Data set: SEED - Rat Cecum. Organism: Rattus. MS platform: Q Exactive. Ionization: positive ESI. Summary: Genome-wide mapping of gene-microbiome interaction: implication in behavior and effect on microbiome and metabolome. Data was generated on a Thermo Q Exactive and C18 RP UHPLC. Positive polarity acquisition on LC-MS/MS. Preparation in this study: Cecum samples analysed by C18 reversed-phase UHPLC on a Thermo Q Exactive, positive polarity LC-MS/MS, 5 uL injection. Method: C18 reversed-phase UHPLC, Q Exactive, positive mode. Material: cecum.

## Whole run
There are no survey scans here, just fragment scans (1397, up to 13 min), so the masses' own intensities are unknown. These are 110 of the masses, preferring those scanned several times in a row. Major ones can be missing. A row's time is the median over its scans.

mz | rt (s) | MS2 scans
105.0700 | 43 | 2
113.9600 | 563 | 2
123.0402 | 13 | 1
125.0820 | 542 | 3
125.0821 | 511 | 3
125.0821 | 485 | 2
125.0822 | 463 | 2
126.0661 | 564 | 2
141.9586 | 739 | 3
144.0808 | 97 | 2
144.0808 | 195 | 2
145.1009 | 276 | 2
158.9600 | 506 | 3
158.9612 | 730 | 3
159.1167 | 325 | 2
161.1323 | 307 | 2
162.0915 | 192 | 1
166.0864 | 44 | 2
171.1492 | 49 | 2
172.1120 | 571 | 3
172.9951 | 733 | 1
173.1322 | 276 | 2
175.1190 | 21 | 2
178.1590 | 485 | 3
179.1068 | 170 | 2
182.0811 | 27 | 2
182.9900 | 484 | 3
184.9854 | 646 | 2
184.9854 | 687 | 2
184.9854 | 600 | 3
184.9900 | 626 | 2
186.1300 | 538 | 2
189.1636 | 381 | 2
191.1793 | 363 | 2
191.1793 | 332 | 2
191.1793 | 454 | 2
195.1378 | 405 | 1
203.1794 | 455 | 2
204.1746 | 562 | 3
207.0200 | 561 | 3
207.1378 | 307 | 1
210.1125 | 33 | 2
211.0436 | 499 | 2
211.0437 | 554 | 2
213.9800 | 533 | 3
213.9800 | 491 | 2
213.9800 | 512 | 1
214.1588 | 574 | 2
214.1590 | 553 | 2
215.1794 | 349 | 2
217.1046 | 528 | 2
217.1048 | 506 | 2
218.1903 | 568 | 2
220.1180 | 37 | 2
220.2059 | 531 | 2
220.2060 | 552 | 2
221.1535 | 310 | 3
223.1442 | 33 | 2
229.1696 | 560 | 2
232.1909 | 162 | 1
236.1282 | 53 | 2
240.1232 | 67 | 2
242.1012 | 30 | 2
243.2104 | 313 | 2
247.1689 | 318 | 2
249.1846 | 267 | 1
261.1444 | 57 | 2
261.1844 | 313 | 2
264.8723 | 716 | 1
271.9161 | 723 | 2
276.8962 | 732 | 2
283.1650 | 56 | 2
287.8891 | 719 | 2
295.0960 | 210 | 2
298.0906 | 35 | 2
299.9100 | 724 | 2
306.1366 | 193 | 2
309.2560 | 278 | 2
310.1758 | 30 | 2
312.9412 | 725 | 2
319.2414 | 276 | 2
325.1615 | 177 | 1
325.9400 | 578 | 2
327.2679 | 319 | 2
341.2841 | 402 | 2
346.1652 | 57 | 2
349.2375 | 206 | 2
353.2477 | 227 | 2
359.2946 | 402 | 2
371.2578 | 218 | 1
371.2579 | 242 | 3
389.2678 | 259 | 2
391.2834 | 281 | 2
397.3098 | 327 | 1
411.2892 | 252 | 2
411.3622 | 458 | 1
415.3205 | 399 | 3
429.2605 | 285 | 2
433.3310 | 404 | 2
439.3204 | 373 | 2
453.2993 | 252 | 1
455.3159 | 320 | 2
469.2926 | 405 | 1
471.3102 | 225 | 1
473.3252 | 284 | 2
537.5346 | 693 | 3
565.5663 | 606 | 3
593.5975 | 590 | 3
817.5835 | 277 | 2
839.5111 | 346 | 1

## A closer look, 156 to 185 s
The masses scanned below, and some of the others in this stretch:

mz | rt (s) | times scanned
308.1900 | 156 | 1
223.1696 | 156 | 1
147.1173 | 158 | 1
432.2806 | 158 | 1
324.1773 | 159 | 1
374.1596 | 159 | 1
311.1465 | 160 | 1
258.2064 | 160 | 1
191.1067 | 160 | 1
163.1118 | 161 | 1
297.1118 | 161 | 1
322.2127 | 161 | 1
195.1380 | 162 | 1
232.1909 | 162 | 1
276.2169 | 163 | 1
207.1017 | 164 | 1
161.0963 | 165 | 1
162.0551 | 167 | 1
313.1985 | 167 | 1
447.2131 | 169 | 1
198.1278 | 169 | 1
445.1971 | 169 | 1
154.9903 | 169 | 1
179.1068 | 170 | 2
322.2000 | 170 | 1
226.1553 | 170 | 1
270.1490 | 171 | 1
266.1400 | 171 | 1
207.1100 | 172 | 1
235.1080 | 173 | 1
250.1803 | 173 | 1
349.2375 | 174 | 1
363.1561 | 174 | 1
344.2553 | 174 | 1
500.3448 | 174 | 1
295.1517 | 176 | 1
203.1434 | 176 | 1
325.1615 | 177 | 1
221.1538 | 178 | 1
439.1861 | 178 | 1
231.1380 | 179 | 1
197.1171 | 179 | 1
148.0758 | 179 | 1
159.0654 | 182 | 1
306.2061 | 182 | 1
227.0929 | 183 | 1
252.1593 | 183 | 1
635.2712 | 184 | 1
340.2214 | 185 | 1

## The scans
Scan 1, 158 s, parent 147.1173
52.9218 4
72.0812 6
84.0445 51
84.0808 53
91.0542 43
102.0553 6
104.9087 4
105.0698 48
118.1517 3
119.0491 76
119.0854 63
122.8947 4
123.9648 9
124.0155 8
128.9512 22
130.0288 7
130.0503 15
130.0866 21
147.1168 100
Neutral losses: C2H4 to 119.0854, C3H6 to 105.0698, C4H8 to 91.0542. Low-mass fragments fit 119.0854 C9H11+, 105.0698 C8H9+, 91.0542 C7H7+.

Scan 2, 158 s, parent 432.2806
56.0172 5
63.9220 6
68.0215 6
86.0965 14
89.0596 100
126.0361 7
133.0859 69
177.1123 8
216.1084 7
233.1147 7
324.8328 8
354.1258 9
[M+NH4]+ of C18H38O10, probably Nonaethylene glycol, OCCOCCOCCOCCOCCOCCOCCOCCOCCO. Confidence 0.83. Class: Organooxygen compounds.
Ranked candidates for C18H38O10 [M+NH4]+:
  Nonaethylene glycol, OCCOCCOCCOCCOCCOCCOCCOCCOCCO 83%
  none of these 17%
Peak formulas, by exact mass:
  89.0596 C4H9O2+ from *CCOCCO
  133.0859 C6H13O3+ from *CCOCCOCCO
  177.1123 C8H17O4+ from *CCOCCOCCOCCO

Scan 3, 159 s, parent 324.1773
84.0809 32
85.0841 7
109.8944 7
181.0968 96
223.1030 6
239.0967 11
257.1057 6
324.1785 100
Best ion formula, uncertain: C15H27NNaO5+. This ion alone may not settle the call.

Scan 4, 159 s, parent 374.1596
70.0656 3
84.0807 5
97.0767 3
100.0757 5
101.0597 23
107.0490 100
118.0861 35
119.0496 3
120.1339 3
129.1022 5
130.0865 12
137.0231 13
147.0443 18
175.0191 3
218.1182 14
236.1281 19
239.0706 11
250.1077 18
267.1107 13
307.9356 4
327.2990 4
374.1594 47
Best ion formula, uncertain: C20H24NO6+. Confidence 0.68.
Ranked candidates for C20H23NO6 [M+H]+:
  O=C(O)CCCCNC(Cc1ccc(O)cc1)C(=O)c1ccc(O)cc1O (in silico) 12%
  none of these 88%
Peak formulas, by exact mass:
  84.0807 C5H10N+
  100.0757 C5H10NO+
  101.0597 C5H9O2+
  107.0490 C7H7O+
  118.0861 C5H12NO2+
  130.0865 C6H12NO2+
  137.0231 C7H5O3+
  147.0443 C9H7O2+
  218.1182 C13H16NO2+
  236.1281 C13H18NO3+
  239.0706 C15H11O3+
  250.1077 C13H16NO4+
  267.1107 C13H17NO5+•
  374.1594 C20H24NO6+ (precursor)

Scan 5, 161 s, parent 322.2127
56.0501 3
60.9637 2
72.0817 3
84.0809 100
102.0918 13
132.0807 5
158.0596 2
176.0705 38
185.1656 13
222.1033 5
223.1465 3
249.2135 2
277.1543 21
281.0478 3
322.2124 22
Tentative formulas, best first: C17H28N3O3+, score 0.67. The first would be C17H27N3O3 as [M+H]+. Assuming C17H28N3O3+: assigned ions: 277.1543 C15H21N2O3+, 185.1656 C10H21N2O+, 176.0705 C10H10NO2+, 132.0807 C9H10N+, 102.0918 C5H12NO+, 84.0809 C5H10N+. Neutral losses: C2H7N to 277.1543.

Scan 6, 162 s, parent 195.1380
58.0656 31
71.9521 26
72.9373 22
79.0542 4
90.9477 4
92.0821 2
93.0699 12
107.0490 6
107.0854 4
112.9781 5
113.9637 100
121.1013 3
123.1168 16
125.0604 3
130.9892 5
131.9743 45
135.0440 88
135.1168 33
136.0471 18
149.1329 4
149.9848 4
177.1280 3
Likely formula C12H18O2 ([M+H]+, ion C12H19O2+). Some main peaks are unassigned, so the spectrum may be mixed.

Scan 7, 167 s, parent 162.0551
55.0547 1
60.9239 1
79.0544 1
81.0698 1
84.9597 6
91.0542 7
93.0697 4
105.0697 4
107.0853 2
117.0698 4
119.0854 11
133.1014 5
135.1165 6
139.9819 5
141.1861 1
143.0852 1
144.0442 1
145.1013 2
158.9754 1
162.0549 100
Best ion formula, uncertain: C9H8NO2+. A better scan would help confirm this.

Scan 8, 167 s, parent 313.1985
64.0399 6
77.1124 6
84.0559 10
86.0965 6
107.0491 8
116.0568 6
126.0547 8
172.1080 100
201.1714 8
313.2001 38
Tentative formulas, best first: C13H25N6O3+, score 0.11. Low-mass fragments fit 172.1080 C7H14N3O2+, 107.0491 C7H7O+, 86.0965 C5H12N+, 84.0559 C3H6N3+.

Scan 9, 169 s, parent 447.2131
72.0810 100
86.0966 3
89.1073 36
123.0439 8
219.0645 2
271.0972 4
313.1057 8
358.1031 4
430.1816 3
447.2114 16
Tentative formulas, best first: C23H31N2O7+, score 0.13. Low-mass fragments fit 123.0439 C7H7O2+, 89.1073 C4H13N2+, 72.0810 C4H10N+.

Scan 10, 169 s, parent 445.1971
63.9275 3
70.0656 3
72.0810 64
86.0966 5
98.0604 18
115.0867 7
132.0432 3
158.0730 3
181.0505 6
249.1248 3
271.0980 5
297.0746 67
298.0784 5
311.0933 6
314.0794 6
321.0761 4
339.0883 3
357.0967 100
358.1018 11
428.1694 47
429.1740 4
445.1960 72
Low-mass fragments fit 115.0867 C5H11N2O+, 98.0604 C5H8NO+, 86.0966 C5H12N+, 72.0810 C4H10N+.

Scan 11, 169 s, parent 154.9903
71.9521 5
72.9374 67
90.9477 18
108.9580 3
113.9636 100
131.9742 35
Likely inorganic or metal-containing ion. Confidence 0.80.

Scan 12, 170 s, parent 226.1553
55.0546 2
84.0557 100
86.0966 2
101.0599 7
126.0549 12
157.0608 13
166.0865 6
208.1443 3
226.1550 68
Likely formula C11H19N3O2 ([M+H]+, ion C11H20N3O2+). A better scan would help confirm this. Confidence 0.76.
Peak formulas, by exact mass:
  84.0557 C3H6N3+
  101.0599 C5H9O2+
  126.0549 C6H8NO2+
  166.0865 C9H12NO2+
  226.1550 C11H20N3O2+ (precursor)

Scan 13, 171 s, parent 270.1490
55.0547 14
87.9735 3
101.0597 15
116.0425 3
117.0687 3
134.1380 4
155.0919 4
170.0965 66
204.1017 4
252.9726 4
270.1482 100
Likely formula C17H20NO2 ([M]+, ion C17H20NO2+). Confidence 0.78.
Ranked candidates for C17H20NO2 [M]+:
  O=C(O)CCCC[n+]1ccc(Cc2ccccc2)cc1 (in silico) 9%
  O=C(O)CCCC[n+]1cccc(Cc2ccccc2)c1 (in silico) 8%
  none of these 83%
Peak formulas, by exact mass:
  55.0547 C4H7+
  101.0597 C5H9O2+
  170.0965 C12H12N+
  204.1017 C12H14NO2+
  270.1482 C17H20NO2+ (precursor)

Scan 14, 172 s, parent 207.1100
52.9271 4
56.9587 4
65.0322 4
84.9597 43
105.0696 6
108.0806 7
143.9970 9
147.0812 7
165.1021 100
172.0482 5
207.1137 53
Likely formula C11H14N2O2 ([M+H]+, ion C11H15N2O2+). Confidence 0.84.
Peak formulas, by exact mass:
  105.0696 C8H9+
  108.0806 C7H10N+
  147.0812 C10H11O+
  165.1021 C9H13N2O+
  207.1137 C11H15N2O2+ (precursor)

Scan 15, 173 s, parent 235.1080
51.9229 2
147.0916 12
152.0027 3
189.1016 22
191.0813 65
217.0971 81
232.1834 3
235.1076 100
[M+H]+ of C12H14N2O3; best candidate, uncertain: 4-(2-hydroxyethyl)-6,7-dimethyl-1H-quinoxaline-2,3-dione, Cc1cc2[nH]c(=O)c(=O)n(CCO)c2cc1C. Confidence 0.55.
Ranked candidates for C12H14N2O3 [M+H]+:
  4-(2-hydroxyethyl)-6,7-dimethyl-1H-quinoxaline-2,3-dione, Cc1cc2[nH]c(=O)c(=O)n(CCO)c2cc1C 55%
  none of these 45%
Peak formulas, by exact mass:
  147.0916 C9H11N2+
  189.1016 C11H13N2O+
  191.0813 C10H11N2O2+
  217.0971 C12H13N2O2+
  235.1076 C12H15N2O3+ (precursor)

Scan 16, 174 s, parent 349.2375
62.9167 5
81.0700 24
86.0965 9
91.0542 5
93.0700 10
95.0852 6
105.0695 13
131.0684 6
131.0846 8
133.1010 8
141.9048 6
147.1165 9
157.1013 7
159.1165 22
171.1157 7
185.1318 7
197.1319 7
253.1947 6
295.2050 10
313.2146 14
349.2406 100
Neutral losses: 3 H2O to 295.2050. Low-mass fragments fit 159.1165 C12H15+, 157.1013 C12H13+, 147.1165 C11H15+, 133.1010 C10H13+, 105.0695 C8H9+, 95.0852 C7H11+, 93.0700 C7H9+, 91.0542 C7H7+, 86.0965 C5H12N+, 81.0700 C6H9+.

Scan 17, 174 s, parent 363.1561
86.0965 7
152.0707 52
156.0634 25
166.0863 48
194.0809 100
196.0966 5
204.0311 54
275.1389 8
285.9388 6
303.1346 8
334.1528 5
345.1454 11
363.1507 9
Best ion formula, uncertain: C18H23N2O6+. Confidence 0.50.
Peak formulas, by exact mass:
  86.0965 C5H12N+
  152.0707 C8H10NO2+
  166.0863 C9H12NO2+
  194.0809 C10H12NO3+
  196.0966 C10H14NO3+
  275.1389 C15H19N2O3+
  303.1346 C16H19N2O4+
  345.1454 C18H21N2O5+
  363.1507 C18H23N2O6+ (precursor)

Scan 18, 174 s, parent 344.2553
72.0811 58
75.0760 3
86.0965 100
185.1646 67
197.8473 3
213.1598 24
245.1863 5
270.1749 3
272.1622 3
Likely formula C17H33N3O4 ([M+H]+, ion C17H34N3O4+). Confidence 0.98. Class: Polypeptides.
Ranked candidates for C17H33N3O4 [M+H]+:
  Val-Ile-Ile, CCC(C)C(NC(=O)C(NC(=O)C(N)C(C)C)C(C)CC)C(=O)O 6%
  Val-Ile-Leu, CCC(C)C(NC(=O)C(N)C(C)C)C(=O)NC(CC(C)C)C(=O)O 4%
  Val-Leu-Ile, CCC(C)C(NC(=O)C(CC(C)C)NC(=O)C(N)C(C)C)C(=O)O 3%
  none of these 87%
Peak formulas, by exact mass:
  72.0811 C4H10N+
  86.0965 C5H12N+
  185.1646 C10H21N2O+
  213.1598 C11H21N2O2+
  245.1863 C12H25N2O3+

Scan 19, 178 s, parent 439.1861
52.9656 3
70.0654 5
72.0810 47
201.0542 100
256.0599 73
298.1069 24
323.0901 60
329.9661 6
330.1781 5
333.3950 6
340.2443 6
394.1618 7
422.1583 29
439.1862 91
Likely formula C24H26N2O6 ([M+H]+, ion C24H27N2O6+). Confidence 0.85.
Peak formulas, by exact mass:
  70.0654 C4H8N+
  72.0810 C4H10N+
  201.0542 C12H9O3+
  256.0599 C14H10NO4+
  298.1069 C17H16NO4+
  323.0901 C19H15O5+
  422.1583 C24H24NO6+
  439.1862 C24H27N2O6+ (precursor)

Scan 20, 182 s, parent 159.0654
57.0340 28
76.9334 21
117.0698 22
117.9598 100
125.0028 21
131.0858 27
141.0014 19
Best ion formula, uncertain: C7H11O4+. A better scan would help confirm this.

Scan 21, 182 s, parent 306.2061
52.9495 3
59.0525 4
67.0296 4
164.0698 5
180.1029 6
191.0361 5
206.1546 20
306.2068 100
Likely formula C18H27NO3 ([M+H]+, ion C18H28NO3+). Confidence 0.77.
Peak formulas, by exact mass:
  164.0698 C9H10NO2+
  206.1546 C13H20NO+
  306.2068 C18H28NO3+ (precursor)

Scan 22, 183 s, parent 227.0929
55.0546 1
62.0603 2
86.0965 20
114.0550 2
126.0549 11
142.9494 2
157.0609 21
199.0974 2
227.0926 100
Low-mass fragments fit 86.0965 C5H12N+, 62.0603 C2H8NO+, 55.0546 C4H7+.

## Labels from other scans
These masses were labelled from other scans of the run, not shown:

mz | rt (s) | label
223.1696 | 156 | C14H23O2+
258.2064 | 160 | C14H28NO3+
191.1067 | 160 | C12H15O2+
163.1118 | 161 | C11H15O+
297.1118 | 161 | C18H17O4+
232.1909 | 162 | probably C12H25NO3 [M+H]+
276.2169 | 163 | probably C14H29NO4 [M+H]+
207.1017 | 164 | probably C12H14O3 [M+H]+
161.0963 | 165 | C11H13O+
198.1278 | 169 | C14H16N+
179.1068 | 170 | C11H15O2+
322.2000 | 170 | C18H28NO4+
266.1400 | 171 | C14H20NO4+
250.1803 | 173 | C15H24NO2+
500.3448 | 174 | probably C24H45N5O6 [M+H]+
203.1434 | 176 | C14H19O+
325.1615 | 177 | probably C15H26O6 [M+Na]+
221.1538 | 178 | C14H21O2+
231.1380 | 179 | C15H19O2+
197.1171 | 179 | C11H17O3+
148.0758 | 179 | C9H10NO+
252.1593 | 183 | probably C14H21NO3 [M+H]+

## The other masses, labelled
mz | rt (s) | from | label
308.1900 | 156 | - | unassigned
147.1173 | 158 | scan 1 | unassigned
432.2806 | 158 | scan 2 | likely Nonaethylene glycol, C18H38O10 [M+NH4]+, usually a lab contaminant
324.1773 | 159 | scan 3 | tentatively C15H27NNaO5+
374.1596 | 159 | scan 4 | tentatively C20H24NO6+
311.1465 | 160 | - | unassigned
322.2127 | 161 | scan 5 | unassigned
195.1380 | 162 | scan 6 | probably C12H18O2 [M+H]+ (the spectrum may be mixed)
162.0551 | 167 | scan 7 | tentatively C9H8NO2+
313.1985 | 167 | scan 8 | unassigned
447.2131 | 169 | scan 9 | unassigned
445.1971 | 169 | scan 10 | unassigned
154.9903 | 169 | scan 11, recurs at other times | probably an inorganic or metal-containing ion (perhaps background, or a peak's tail)
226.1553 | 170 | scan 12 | probably C11H19N3O2 [M+H]+
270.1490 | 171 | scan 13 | probably C17H20NO2 [M]+
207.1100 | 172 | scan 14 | probably C11H14N2O2 [M+H]+
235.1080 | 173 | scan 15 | tentatively 4-(2-hydroxyethyl)-6,7-dimethyl-1H-quinoxaline-2,3-dione, C12H14N2O3 [M+H]+
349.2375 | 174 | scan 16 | unassigned
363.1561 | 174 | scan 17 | tentatively C18H23N2O6+
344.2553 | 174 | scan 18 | probably C17H33N3O4 [M+H]+
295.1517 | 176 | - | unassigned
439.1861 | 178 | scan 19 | probably C24H26N2O6 [M+H]+
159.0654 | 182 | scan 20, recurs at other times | tentatively C7H11O4+ (perhaps background, or a peak's tail)
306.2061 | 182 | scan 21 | probably C18H27NO3 [M+H]+
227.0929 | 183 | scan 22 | unassigned
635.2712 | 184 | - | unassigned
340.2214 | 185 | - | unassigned